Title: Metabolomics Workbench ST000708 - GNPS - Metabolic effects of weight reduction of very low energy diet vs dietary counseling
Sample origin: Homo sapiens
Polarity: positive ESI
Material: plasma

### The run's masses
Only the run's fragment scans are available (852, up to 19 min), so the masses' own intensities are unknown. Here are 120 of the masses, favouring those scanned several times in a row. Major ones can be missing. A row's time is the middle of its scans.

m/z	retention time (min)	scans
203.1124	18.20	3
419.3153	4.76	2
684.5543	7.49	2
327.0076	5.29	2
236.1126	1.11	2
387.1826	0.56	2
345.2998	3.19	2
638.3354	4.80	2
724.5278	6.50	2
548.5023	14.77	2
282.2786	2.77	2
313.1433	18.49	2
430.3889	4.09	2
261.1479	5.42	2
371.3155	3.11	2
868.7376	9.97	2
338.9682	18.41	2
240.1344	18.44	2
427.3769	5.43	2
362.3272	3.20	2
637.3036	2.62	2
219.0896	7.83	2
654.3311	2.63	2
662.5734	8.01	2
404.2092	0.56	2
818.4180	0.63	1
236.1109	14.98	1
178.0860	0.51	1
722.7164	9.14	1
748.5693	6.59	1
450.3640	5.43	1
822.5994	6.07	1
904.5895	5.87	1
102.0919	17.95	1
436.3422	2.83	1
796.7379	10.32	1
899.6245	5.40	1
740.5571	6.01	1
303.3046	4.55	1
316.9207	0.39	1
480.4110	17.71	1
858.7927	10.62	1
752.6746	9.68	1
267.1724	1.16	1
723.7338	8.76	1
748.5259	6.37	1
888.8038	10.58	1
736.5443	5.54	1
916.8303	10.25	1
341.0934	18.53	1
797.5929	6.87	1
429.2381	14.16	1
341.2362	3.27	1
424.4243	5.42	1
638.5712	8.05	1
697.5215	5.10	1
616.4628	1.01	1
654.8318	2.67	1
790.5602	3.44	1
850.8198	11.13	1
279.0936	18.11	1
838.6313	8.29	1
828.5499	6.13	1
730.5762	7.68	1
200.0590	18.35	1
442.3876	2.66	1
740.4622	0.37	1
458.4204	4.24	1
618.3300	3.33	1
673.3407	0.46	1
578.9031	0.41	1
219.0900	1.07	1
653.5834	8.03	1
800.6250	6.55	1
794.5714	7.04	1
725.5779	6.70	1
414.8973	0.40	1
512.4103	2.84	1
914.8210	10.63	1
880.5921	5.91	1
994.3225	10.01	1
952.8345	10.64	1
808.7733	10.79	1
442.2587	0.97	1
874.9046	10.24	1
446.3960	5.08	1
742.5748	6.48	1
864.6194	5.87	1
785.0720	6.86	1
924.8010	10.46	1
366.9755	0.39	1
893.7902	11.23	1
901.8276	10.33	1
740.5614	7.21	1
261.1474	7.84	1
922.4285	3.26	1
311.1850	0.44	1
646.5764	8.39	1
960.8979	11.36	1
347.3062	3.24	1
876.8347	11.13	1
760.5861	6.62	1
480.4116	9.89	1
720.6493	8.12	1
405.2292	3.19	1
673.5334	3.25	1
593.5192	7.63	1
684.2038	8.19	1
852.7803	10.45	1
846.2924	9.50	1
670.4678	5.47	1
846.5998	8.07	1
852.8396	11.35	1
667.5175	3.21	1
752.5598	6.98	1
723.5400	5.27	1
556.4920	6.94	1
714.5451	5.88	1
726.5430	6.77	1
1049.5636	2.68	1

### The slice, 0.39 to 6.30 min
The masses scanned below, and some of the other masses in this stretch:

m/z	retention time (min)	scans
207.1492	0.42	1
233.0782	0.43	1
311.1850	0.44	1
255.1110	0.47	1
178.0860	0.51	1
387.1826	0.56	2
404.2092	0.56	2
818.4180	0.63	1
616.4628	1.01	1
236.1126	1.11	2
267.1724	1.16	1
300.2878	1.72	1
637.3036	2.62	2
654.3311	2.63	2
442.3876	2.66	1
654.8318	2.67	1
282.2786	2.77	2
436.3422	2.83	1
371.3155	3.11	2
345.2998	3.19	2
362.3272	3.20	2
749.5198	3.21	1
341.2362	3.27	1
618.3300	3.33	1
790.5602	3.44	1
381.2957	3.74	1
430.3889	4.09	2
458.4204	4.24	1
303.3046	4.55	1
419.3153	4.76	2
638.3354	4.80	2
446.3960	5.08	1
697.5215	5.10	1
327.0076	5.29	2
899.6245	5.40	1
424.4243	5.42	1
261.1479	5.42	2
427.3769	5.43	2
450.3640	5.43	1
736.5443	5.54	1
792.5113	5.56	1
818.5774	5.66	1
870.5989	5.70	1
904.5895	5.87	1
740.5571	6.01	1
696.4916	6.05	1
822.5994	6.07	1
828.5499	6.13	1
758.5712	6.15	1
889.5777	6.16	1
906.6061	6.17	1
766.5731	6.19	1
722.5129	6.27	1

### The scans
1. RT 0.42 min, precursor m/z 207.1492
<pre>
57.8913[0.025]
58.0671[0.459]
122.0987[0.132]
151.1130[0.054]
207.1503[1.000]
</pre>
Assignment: Composition C12H19N2O+; not identified further.

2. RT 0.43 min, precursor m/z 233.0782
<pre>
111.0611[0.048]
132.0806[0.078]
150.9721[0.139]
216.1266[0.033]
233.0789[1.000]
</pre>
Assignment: Composition C11H14NaO4+; not identified further. Another ion of the same compound would help confirm this.

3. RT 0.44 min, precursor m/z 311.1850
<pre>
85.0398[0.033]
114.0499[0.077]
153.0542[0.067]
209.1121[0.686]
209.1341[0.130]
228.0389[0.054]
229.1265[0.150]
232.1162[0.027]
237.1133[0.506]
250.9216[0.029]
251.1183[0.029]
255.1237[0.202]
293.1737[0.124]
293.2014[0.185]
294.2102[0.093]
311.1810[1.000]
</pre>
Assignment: Mass differences fit H2O to 293.1737, C4H8 to 255.1237.

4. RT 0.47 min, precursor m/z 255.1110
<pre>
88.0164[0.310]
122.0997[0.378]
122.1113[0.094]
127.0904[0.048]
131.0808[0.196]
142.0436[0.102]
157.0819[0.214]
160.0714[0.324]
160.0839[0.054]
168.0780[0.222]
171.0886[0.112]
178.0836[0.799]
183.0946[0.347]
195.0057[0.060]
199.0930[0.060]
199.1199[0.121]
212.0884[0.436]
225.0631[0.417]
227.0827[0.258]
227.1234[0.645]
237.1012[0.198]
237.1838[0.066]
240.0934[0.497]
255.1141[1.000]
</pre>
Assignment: Mass differences fit H2O to 237.1012. Small ions: 131.0808 C5H11N2O2+.

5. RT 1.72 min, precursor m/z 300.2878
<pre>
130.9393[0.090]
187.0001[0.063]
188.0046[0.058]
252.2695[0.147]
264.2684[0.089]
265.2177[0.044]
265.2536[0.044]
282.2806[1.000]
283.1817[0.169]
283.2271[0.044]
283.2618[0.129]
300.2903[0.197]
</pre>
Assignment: Tentative composition C18H38NO2+. Confidence 0.80.
Annotated peaks: m/z 252.2695 C17H34N+ loss of CH4O2; m/z 264.2684 C18H34N+ loss of 2 H2O; m/z 265.2536 C18H33O+ loss of H2O + NH3; m/z 282.2806 C18H36NO+ loss of H2O; m/z 283.2618 C18H35O2+ loss of NH3; m/z 300.2903 C18H38NO2+ precursor

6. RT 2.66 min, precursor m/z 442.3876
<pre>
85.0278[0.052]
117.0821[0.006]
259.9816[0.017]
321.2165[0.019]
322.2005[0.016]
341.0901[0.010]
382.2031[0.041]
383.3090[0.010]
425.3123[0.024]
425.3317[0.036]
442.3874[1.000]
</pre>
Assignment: Tentative composition C26H52NO4+.

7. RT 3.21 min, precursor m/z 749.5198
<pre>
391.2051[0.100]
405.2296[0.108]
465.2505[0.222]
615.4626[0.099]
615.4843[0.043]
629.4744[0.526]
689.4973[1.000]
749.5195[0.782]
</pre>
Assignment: Ranked ion formulas (unconfirmed): C43H73O10+ 0.42. Mass differences fit C2H4O2 to 689.4973.

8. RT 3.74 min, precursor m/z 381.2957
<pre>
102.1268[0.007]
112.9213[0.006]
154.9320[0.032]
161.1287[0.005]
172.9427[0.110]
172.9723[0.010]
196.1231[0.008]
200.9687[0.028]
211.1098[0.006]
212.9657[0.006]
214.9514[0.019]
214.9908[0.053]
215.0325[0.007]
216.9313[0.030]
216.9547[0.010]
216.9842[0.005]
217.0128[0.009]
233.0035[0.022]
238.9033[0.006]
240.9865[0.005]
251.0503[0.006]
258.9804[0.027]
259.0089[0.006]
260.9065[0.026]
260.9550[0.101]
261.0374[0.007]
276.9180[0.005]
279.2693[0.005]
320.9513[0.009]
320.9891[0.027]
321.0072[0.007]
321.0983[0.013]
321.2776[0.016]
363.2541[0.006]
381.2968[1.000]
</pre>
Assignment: Tentative composition C21H42NaO4+. Another ion of the same compound would help confirm this.

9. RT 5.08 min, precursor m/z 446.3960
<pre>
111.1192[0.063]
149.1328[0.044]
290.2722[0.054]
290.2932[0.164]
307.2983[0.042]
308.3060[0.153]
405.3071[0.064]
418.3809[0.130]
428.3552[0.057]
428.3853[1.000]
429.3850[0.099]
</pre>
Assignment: Ranked ion formulas (unconfirmed): C24H52N3O4+ 0.12. Mass differences fit H2O to 428.3853.

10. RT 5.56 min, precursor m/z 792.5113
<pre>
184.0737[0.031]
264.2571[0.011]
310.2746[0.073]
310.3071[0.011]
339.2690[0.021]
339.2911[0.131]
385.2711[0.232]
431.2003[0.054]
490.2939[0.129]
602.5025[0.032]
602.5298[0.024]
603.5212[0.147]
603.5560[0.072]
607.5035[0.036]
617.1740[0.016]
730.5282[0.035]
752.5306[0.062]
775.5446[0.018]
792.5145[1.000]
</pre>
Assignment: Tentative composition C44H75NO9P+. Another ion of the same compound would help confirm this. Confidence 0.52.
Annotated peaks: m/z 184.0737 C5H15NO4P+; m/z 310.2746 C19H36NO2+; m/z 339.2690 C24H35O+; m/z 490.2939 C24H45NO7P+; m/z 792.5145 C44H75NO9P+ precursor

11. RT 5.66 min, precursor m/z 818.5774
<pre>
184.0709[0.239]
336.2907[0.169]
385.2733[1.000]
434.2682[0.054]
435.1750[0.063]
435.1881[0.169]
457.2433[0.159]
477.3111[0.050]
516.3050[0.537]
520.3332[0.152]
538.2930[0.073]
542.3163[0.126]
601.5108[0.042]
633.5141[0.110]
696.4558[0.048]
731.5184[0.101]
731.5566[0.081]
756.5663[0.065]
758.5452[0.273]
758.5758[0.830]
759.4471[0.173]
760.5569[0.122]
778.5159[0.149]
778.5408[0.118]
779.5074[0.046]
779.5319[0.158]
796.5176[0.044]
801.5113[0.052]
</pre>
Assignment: Tentative composition C48H76N5O6+. Another ion of the same compound would help confirm this. Confidence 0.62.
Annotated peaks: m/z 184.0709 C7H10N3O3+; m/z 336.2907 C21H38NO2+; m/z 385.2733 C25H37O3+; m/z 434.2682 C28H36NO3+; m/z 435.1750 C33H23O+; m/z 457.2433 C24H33N4O5+; m/z 477.3111 C30H41N2O3+; m/z 516.3050 C28H42N3O6+; m/z 538.2930 C30H40N3O6+; m/z 542.3163 C34H42N2O4+•; m/z 731.5184 C45H69N3O5+•; m/z 758.5452 C47H72N3O5+ loss of CH4N2O; m/z 760.5569 C47H74N3O5+ loss of CH2N2O

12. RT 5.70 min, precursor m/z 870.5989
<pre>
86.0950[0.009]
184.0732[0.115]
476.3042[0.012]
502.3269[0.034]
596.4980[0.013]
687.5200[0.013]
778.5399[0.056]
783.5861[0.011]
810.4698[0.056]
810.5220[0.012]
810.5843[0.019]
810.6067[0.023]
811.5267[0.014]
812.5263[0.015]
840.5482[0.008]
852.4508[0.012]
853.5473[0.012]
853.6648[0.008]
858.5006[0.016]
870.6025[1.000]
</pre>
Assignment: Tentative composition C51H85NO8P+.
Annotated peaks: m/z 184.0732 C5H15NO4P+; m/z 502.3269 C26H49NO6P+; m/z 778.5399 C44H77NO8P+ loss of C7H8; m/z 810.5220 C48H75O8P+•; m/z 811.5267 C48H76O8P+ loss of C3H9N; m/z 812.5263 C47H75NO8P+ loss of C4H10; m/z 840.5482 C49H79NO8P+ loss of C2H6; m/z 870.6025 C51H85NO8P+ precursor

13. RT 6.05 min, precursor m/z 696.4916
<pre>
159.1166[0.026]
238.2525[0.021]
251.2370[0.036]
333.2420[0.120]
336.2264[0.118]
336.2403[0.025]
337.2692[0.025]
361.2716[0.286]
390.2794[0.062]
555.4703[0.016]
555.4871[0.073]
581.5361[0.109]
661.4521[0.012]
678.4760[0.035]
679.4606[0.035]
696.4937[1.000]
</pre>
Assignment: Likely the lipid PE O-34:5 (C39H70NO7P, [M+H]+). Confidence 0.71.
Annotated peaks: m/z 159.1166 C12H15+; m/z 238.2525 C16H32N+; m/z 251.2370 C17H31O+; m/z 333.2420 C21H33O3+; m/z 361.2716 C23H37O3+; m/z 555.4871 C34H68O3P+; m/z 696.4937 C39H71NO7P+ precursor

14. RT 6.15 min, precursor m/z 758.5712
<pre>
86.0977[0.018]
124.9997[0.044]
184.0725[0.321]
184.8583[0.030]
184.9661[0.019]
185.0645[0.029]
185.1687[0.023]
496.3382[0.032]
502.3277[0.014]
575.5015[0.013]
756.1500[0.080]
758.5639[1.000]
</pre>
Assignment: PC 34:2, C42H80NO8P, [M+H]+; phosphatidylcholine by its class-specific fragments. Sum composition; the individual chains are not resolved.
Annotated peaks: m/z 124.9997 C2H6O4P+; m/z 184.0725 C5H15NO4P+; m/z 496.3382 C24H51NO7P+; m/z 502.3277 C26H49NO6P+; m/z 575.5015 C37H67O4+; m/z 758.5639 C42H81NO8P+ precursor

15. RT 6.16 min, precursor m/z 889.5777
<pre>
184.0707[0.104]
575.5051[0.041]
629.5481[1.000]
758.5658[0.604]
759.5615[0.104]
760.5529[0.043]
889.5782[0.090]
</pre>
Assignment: Ion C47H86O13P+, likely [M+H]+ of C47H85O13P; structure open. Confidence 0.95. Likely class: Glycerophospholipids.
Annotated peaks: m/z 575.5051 C37H67O4+; m/z 629.5481 C41H73O4+; m/z 889.5782 C47H86O13P+ precursor

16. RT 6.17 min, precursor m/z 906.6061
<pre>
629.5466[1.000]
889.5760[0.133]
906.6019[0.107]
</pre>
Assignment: Elutes with scan 15, and the two masses fit one molecule, C47H85O13P, as [M+H]+ there and [M+NH4]+ here. Tentatively the lipid PI 38:3 (C47H85O13P, [M+NH4]+). Confidence 0.50.
Annotated peaks: m/z 629.5466 C41H73O4+; m/z 889.5760 C47H86O13P+ loss of NH3; m/z 906.6019 C47H89NO13P+ precursor

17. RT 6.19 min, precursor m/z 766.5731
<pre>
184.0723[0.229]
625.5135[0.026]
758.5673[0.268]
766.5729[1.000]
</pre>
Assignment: Level 3: PC O-36:5 | C44H80NO7P | [M+H]+. Only the total of carbons and double bonds is known.
Annotated peaks: m/z 184.0723 C5H15NO4P+; m/z 766.5729 C44H81NO7P+ precursor

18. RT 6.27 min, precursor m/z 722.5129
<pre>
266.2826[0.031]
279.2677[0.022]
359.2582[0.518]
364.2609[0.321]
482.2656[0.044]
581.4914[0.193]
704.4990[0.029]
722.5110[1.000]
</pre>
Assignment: Ion C41H73NO7P+, likely [M+H]+ of C41H72NO7P; structure open. Confidence 0.99. Likely class: Glycerophospholipids.
Annotated peaks: m/z 266.2826 C18H36N+; m/z 279.2677 C19H35O+; m/z 359.2582 C23H35O3+; m/z 482.2656 C25H41NO6P+; m/z 581.4914 C39H65O3+; m/z 704.4990 C41H71NO6P+ loss of H2O; m/z 722.5110 C41H73NO7P+ precursor

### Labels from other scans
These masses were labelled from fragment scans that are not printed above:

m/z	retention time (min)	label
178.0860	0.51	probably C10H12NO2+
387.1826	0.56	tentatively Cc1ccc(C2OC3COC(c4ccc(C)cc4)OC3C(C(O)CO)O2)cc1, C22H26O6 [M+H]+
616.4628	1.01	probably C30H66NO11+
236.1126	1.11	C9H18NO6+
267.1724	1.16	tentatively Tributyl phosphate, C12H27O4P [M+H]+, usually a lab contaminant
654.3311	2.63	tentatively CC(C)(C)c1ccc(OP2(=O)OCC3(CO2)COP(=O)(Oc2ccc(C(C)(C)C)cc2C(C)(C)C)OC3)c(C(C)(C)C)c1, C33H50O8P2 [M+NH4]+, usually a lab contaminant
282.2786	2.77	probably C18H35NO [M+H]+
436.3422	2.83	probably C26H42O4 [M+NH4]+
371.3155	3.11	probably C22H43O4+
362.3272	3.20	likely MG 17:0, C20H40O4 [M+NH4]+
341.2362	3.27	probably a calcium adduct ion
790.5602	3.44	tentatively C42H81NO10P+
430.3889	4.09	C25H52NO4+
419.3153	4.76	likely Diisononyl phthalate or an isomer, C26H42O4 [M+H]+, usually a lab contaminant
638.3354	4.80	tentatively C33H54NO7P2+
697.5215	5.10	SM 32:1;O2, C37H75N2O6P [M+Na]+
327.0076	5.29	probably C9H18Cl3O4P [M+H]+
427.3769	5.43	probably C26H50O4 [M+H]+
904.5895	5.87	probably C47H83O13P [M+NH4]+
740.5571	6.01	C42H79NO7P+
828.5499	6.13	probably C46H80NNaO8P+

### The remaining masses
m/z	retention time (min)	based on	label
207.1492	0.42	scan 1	probably C12H19N2O+
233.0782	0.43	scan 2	probably C11H14NaO4+
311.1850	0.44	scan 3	not assigned
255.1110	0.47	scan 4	not assigned
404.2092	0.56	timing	probably [M+NH4]+ of the molecule that gives 387.1826 (C22H26O6)
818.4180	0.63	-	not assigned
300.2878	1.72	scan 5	tentatively C18H38NO2+
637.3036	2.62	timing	probably [M+H]+ of the molecule that gives 654.3311 (C33H50O8P2), usually a lab contaminant
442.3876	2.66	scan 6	tentatively C26H52NO4+
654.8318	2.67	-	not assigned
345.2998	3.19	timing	probably [M+H]+ of the molecule that gives 362.3272 (likely MG 17:0)
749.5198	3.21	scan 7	not assigned
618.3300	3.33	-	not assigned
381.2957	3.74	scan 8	tentatively C21H42NaO4+
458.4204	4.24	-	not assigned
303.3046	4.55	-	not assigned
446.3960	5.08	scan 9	not assigned
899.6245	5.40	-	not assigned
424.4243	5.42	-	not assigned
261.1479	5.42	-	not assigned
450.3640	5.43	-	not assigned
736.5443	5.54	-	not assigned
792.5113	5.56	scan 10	tentatively C44H75NO9P+
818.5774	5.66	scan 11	tentatively C48H76N5O6+
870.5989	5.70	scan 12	tentatively C51H85NO8P+
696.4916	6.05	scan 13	likely PE O-34:5, C39H70NO7P [M+H]+
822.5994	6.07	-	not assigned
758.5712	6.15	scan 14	PC 34:2, C42H80NO8P [M+H]+
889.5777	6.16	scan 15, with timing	probably [M+H]+ of the molecule that gives 906.6061 (tentatively PI 38:3)
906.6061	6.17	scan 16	tentatively PI 38:3, C47H85O13P [M+NH4]+
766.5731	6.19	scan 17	PC O-36:5, C44H80NO7P [M+H]+
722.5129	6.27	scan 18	probably C41H72NO7P [M+H]+

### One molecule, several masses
- At 0.56 min, 2 masses probably come from one molecule, tentatively Cc1ccc(C2OC3COC(c4ccc(C)cc4)OC3C(C(O)CO)O2)cc1 (C22H26O6): 387.1826 [M+H]+ and 404.2092 [M+NH4]+.
- At 2.63 min, 2 masses probably come from one molecule, tentatively CC(C)(C)c1ccc(OP2(=O)OCC3(CO2)COP(=O)(Oc2ccc(C(C)(C)C)cc2C(C)(C)C)OC3)c(C(C)(C)C)c1 (C33H50O8P2), usually a lab contaminant: 654.3311 [M+NH4]+ and 637.3036 [M+H]+.
- At 3.20 min, 2 masses probably come from one molecule, likely MG 17:0 (C20H40O4): 362.3272 [M+NH4]+ and 345.2998 [M+H]+.
- At 6.17 min, 2 masses probably come from one molecule, tentatively PI 38:3 (C47H85O13P): 906.6061 [M+NH4]+ and 889.5777 [M+H]+.